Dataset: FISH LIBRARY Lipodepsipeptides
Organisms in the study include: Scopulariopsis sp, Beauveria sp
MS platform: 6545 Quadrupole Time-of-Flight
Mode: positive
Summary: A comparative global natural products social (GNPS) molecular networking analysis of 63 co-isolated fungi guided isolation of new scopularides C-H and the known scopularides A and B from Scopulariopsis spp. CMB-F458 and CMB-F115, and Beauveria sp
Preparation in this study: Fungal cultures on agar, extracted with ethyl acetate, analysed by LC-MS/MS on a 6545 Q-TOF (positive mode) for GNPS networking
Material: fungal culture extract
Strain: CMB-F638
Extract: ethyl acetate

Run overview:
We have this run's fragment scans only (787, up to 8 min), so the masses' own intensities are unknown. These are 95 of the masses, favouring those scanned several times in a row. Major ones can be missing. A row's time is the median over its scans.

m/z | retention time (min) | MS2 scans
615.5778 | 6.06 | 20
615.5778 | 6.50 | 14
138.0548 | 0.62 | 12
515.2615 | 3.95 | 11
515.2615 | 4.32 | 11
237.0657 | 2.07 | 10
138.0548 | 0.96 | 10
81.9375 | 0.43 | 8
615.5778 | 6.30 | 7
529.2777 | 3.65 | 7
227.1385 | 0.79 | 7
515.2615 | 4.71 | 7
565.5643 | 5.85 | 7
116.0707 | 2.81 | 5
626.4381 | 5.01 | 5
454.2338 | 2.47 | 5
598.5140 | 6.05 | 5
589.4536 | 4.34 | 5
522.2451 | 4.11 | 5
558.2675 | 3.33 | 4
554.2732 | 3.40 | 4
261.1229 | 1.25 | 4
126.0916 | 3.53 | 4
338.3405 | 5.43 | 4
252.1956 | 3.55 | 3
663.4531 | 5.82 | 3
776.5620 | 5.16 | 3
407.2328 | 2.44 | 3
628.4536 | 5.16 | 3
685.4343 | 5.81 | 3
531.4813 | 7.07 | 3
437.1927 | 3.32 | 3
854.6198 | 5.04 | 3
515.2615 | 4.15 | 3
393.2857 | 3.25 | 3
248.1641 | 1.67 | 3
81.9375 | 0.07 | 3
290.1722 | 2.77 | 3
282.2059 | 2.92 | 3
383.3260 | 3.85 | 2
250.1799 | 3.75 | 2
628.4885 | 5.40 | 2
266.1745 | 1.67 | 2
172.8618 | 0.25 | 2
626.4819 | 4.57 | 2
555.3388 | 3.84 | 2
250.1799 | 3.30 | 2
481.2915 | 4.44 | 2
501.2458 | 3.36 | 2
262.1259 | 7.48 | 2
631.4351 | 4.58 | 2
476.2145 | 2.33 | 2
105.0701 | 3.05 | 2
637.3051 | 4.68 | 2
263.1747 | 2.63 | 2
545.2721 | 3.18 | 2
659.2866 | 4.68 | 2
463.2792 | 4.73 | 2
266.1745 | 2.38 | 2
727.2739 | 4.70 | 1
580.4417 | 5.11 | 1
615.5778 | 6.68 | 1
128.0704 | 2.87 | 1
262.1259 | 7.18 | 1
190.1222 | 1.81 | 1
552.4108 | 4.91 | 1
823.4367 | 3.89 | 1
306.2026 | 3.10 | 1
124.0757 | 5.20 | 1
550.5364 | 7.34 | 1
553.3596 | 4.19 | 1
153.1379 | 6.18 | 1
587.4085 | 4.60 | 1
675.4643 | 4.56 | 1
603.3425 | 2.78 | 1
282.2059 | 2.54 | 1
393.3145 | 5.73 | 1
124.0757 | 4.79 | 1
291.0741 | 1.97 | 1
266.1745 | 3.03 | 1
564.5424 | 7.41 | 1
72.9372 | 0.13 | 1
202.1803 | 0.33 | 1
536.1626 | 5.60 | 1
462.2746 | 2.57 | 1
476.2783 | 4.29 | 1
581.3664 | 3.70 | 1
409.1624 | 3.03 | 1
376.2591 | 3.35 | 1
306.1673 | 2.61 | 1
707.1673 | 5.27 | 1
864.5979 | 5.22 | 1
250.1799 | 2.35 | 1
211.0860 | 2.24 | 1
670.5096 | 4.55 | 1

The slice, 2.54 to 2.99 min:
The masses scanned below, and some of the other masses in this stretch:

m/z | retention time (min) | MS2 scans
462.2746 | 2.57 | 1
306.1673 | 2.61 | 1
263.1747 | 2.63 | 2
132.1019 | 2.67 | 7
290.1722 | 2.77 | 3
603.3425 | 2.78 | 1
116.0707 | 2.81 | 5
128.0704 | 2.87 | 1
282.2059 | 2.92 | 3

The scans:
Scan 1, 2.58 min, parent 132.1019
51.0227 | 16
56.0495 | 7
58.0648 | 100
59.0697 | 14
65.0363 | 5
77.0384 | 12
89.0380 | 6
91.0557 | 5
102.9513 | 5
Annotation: Likely formula C6H13NO2 ([M+H]+, ion C6H14NO2+). (p = 0.73).
Ranked candidates:
  Alanine betaine, CC(C(=O)[O-])[N+](C)(C)C as [M+H]+ (0.33)
  (2-methoxy-2-oxoethyl)-trimethylazanium, COC(=O)C[N+](C)(C)C as [M]+ (0.07)
  Beta-alanine betaine, C[N+](C)(C)CCC(=O)[O-] as [M+H]+ (0.04)
  (3-hydroxy-2-oxopropyl)-trimethylazanium, C[N+](C)(C)CC(=O)CO as [M]+ (0.04)
  something else (0.52)
Peak assignments:
  58.0648 = C3H8N+ (loss of C3H6O2)
  56.0495 = C3H6N+ (loss of C3H8O2)
  51.0227 = C4H3+

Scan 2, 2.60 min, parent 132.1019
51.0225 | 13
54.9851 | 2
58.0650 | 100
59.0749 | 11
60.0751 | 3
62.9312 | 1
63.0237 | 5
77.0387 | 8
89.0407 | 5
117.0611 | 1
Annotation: The ion is C6H14NO2+. A better scan would help confirm this. (p = 0.98).
Ranked candidates:
  Alanine betaine, CC(C(=O)[O-])[N+](C)(C)C as [M+H]+ (0.30)
  (2-methoxy-2-oxoethyl)-trimethylazanium, COC(=O)C[N+](C)(C)C as [M]+ (0.06)
  Beta-alanine betaine, C[N+](C)(C)CCC(=O)[O-] as [M+H]+ (0.04)
  (3-hydroxy-2-oxopropyl)-trimethylazanium, C[N+](C)(C)CC(=O)CO as [M]+ (0.03)
  something else (0.57)
Peak assignments:
  63.0237 = C5H3+
  58.0650 = C3H8N+ (loss of C3H6O2)
  51.0225 = C4H3+

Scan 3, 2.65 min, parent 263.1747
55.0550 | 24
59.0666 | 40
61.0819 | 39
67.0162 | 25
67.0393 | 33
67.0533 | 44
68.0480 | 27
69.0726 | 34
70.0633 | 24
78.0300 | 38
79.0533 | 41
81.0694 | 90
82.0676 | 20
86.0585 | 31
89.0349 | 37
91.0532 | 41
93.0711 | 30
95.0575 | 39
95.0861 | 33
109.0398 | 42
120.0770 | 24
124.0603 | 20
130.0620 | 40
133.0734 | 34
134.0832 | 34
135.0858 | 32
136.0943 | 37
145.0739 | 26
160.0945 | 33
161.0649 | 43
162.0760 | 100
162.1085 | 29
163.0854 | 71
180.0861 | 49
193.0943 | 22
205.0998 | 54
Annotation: Tentative composition C15H23N2O2+. A better scan would help confirm this. Much of the strong signal is not assigned to this ion.

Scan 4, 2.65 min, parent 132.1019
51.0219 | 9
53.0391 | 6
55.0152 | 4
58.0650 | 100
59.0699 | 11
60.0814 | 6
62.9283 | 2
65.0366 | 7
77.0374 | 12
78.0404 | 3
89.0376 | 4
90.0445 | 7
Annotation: Likely formula C6H13NO2 ([M+H]+, ion C6H14NO2+). (p = 0.72).
Ranked candidates:
  Alanine betaine, CC(C(=O)[O-])[N+](C)(C)C as [M+H]+ (0.32)
  (2-methoxy-2-oxoethyl)-trimethylazanium, COC(=O)C[N+](C)(C)C as [M]+ (0.07)
  Beta-alanine betaine, C[N+](C)(C)CCC(=O)[O-] as [M+H]+ (0.04)
  (3-hydroxy-2-oxopropyl)-trimethylazanium, C[N+](C)(C)CC(=O)CO as [M]+ (0.04)
  something else (0.53)
Peak assignments:
  65.0366 = C5H5+
  60.0814 = C3H10N+ (loss of C3H4O2)
  58.0650 = C3H8N+ (loss of C3H6O2)
  53.0391 = C4H5+
  51.0219 = C4H3+

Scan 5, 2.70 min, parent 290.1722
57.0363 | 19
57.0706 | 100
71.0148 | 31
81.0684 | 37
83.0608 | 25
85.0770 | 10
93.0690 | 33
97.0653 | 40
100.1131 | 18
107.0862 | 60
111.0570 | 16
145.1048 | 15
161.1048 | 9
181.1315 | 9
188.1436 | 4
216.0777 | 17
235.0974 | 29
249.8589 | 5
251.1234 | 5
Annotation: Likely formula C15H25NO3 ([M+Na]+, ion C15H25NNaO3+). This ion alone may not settle the call. (p = 0.78).
Peak assignments:
  107.0862 = C8H11+ (loss of C7H14NNaO3)
  100.1131 = C6H14N+ (loss of C9H11NaO3)
  97.0653 = C6H9O+ (loss of C9H16NNaO2)
  57.0706 = C4H9+

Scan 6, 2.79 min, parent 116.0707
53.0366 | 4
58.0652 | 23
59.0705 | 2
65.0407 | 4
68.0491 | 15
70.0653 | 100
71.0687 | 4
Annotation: [M+H]+ of C5H9NO2: Proline, O=C(O)C1CCCN1. (p = 0.90). Class: Carboxylic acids and derivatives.
Ranked candidates for C5H9NO2 [M+H]+:
  Proline, O=C(O)C1CCCN1 (0.90)
  something else (0.10)
Peak assignments:
  70.0653 = C4H8N+ pyrrolinium (proline/pyrrolidine immonium)
  68.0491 = C4H6N+ (loss of CH4O2)
  58.0652 = C3H8N+ (loss of C2H2O2)
  53.0366 = C4H5+ (loss of CH5NO2)

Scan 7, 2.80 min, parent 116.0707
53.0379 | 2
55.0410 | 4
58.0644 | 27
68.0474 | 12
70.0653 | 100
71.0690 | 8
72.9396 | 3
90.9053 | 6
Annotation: [M+H]+ of C5H9NO2, probably Proline, O=C(O)C1CCCN1. (p = 0.89). Class: Carboxylic acids and derivatives.
Ranked candidates for C5H9NO2 [M+H]+:
  Proline, O=C(O)C1CCCN1 (0.89)
  something else (0.11)
Peak assignments:
  70.0653 = C4H8N+ pyrrolinium (proline/pyrrolidine immonium)
  68.0474 = C4H6N+ (loss of CH4O2)
  58.0644 = C3H8N+ (loss of C2H2O2)

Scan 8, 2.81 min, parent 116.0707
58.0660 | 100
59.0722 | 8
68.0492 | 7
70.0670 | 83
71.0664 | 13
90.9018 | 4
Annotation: [M+H]+ of C5H9NO2, probably Proline, O=C(O)C1CCCN1. (p = 0.88). Class: Carboxylic acids and derivatives.
Ranked candidates for C5H9NO2 [M+H]+:
  Proline, O=C(O)C1CCCN1 (0.88)
  something else (0.12)
Peak assignments:
  68.0492 = C4H6N+ (loss of CH4O2)
  58.0660 = C3H8N+ (loss of C2H2O2)

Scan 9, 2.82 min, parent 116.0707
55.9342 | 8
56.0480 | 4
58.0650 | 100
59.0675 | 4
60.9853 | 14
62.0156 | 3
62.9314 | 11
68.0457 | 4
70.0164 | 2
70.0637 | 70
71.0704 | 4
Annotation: [M+H]+ of C5H9NO2, probably Proline, O=C(O)C1CCCN1. A better scan would help confirm this. (p = 0.73).
Ranked candidates for C5H9NO2 [M+H]+:
  Proline, O=C(O)C1CCCN1 (0.73)
  C[N+]1(C)CC1C(=O)[O-] (in silico) (0.03)
  something else (0.24)
Peak assignments:
  70.0637 = C4H8N+ pyrrolinium (proline/pyrrolidine immonium)
  58.0650 = C3H8N+ (loss of C2H2O2)
  56.0480 = C3H6N+ (loss of C2H4O2)

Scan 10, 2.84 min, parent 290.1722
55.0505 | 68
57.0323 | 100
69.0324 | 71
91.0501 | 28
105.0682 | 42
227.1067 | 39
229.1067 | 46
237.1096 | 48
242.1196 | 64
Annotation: Tentative composition C15H25NNaO3+. This ion alone may not settle the call. (p = 0.68).
Peak assignments:
  57.0323 = C3H5O+

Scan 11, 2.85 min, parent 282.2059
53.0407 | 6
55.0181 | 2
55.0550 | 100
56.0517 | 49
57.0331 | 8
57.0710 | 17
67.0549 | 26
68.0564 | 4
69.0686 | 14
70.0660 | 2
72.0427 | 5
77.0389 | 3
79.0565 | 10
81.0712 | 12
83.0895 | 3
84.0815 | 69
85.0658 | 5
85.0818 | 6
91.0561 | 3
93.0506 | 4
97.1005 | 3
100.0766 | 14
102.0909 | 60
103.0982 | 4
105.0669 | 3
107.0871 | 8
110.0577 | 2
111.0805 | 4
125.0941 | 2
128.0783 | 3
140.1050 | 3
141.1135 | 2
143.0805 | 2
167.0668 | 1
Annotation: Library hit: 1-[2-(hydroxymethyl)pyrrolidin-1-yl]-2-methyldec-8-ene-1,3-dione; C16H27NO3; [M+H]+; CC=CCCCCC(=O)C(C)C(=O)N1CCCC1CO. Stereochemistry is not determined. Compound class: Organoheterocyclic compounds / Pyrrolidines.
Peak assignments:
  140.1050 = C8H14NO+ (loss of C8H14O2)
  102.0909 = C5H12NO+ (loss of C11H16O2)
  100.0766 = C5H10NO+ (loss of C11H18O2)
  97.1005 = C7H13+ (loss of C9H15NO3)
  85.0658 = C5H9O+ (loss of C11H19NO2)
  84.0815 = C5H10N+ (loss of C11H18O3)
  81.0712 = C6H9+
  69.0686 = C5H9+
  67.0549 = C5H7+
  57.0710 = C4H9+
  57.0331 = C3H5O+
  55.0550 = C4H7+
  55.0181 = C3H3O+

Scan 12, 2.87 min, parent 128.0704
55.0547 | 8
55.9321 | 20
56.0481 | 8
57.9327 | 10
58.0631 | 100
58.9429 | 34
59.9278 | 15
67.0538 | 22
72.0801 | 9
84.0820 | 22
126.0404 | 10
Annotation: Likely formula C6H9NO2 ([M+H]+, ion C6H10NO2+). (p = 0.72).
Peak assignments:
  84.0820 = C5H10N+ (loss of CO2)
  72.0801 = C4H10N+ (loss of C2O2)
  67.0538 = C5H7+ (loss of CH3NO2)
  58.0631 = C3H8N+ (loss of C3H2O2)
  56.0481 = C3H6N+ (loss of C3H4O2)
  55.0547 = C4H7+ (loss of C2H3NO2)

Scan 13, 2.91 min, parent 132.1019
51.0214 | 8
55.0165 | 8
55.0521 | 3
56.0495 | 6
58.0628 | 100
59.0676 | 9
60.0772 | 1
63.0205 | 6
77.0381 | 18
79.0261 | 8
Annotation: The ion is C6H14NO2+. A better scan would help confirm this. Much of the strong signal is not assigned to this ion.

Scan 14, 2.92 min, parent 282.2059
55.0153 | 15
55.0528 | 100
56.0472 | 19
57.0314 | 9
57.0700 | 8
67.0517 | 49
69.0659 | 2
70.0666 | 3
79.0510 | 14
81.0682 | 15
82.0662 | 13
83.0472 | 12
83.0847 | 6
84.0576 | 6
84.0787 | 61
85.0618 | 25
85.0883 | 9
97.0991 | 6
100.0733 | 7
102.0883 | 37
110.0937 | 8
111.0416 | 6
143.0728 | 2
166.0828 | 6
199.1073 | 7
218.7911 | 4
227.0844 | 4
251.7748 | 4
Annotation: 1-[2-(hydroxymethyl)pyrrolidin-1-yl]-2-methyldec-8-ene-1,3-dione, C16H27NO3, [M+H]+, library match (level 2). SMILES CC=CCCCCC(=O)C(C)C(=O)N1CCCC1CO. Class: Pyrrolidines.
Peak assignments:
  97.0991 = C7H13+ (loss of C9H15NO3)
  84.0787 = C5H10N+ (loss of C11H18O3)
  83.0847 = C6H11+ (loss of C10H17NO3)
  83.0472 = C5H7O+ (loss of C11H21NO2)
  82.0662 = C5H8N+
  81.0682 = C6H9+
  57.0700 = C4H9+
  57.0314 = C3H5O+
  55.0528 = C4H7+

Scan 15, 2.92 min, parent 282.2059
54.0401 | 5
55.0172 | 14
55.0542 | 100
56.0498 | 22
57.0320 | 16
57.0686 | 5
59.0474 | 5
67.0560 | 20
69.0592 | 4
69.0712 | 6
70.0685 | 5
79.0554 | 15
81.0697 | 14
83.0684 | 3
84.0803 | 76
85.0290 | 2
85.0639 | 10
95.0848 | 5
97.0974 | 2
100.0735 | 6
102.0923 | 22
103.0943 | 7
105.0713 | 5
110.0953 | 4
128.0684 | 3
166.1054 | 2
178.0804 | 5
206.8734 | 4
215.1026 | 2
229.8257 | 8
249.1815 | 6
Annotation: C16H27NO3, [M+H]+: 1-[2-(hydroxymethyl)pyrrolidin-1-yl]-2-methyldec-8-ene-1,3-dione or an isomer (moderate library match). C(=O)(CCCCC=CC)C(C)C(=O)N1CCCC1CO. Class: Organoheterocyclic compounds > Pyrrolidines.
Peak assignments:
  128.0684 = C6H10NO2+ (loss of C10H18O)
  102.0923 = C5H12NO+ (loss of C11H16O2)
  100.0735 = C5H10NO+ (loss of C11H18O2)
  85.0639 = C5H9O+ (loss of C11H19NO2)
  84.0803 = C5H10N+ (loss of C11H18O3)
  81.0697 = C6H9+
  79.0554 = C6H7+
  69.0712 = C5H9+
  57.0686 = C4H9+
  57.0320 = C3H5O+
  56.0498 = C3H6N+
  55.0542 = C4H7+
  55.0172 = C3H3O+

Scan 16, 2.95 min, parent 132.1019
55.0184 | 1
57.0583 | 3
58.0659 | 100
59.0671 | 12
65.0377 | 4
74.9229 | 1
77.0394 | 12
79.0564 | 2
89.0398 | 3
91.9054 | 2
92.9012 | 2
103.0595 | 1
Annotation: The ion is C6H14NO2+. A better scan would help confirm this. (p = 0.94).
Ranked candidates:
  Alanine betaine, CC(C(=O)[O-])[N+](C)(C)C as [M+H]+ (0.24)
  (2-methoxy-2-oxoethyl)-trimethylazanium, COC(=O)C[N+](C)(C)C as [M]+ (0.05)
  Beta-alanine betaine, C[N+](C)(C)CCC(=O)[O-] as [M+H]+ (0.04)
  (3-hydroxy-2-oxopropyl)-trimethylazanium, C[N+](C)(C)CC(=O)CO as [M]+ (0.03)
  something else (0.64)
Peak assignments:
  58.0659 = C3H8N+ (loss of C3H6O2)

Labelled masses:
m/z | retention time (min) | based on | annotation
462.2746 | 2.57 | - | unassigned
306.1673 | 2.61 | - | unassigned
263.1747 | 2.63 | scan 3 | tentatively C15H23N2O2+ (the spectrum may be mixed)
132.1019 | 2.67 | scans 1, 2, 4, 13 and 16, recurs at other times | probably C6H13NO2 [M+H]+ (perhaps background, or a peak's tail)
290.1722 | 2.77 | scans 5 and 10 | probably C15H25NO3 [M+Na]+
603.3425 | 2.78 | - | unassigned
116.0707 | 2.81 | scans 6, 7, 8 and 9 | Proline, C5H9NO2 [M+H]+
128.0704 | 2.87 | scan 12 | probably C6H9NO2 [M+H]+
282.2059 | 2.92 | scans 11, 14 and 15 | putatively 1-[2-(hydroxymethyl)pyrrolidin-1-yl]-2-methyldec-8-ene-1,3-dione, C16H27NO3 [M+H]+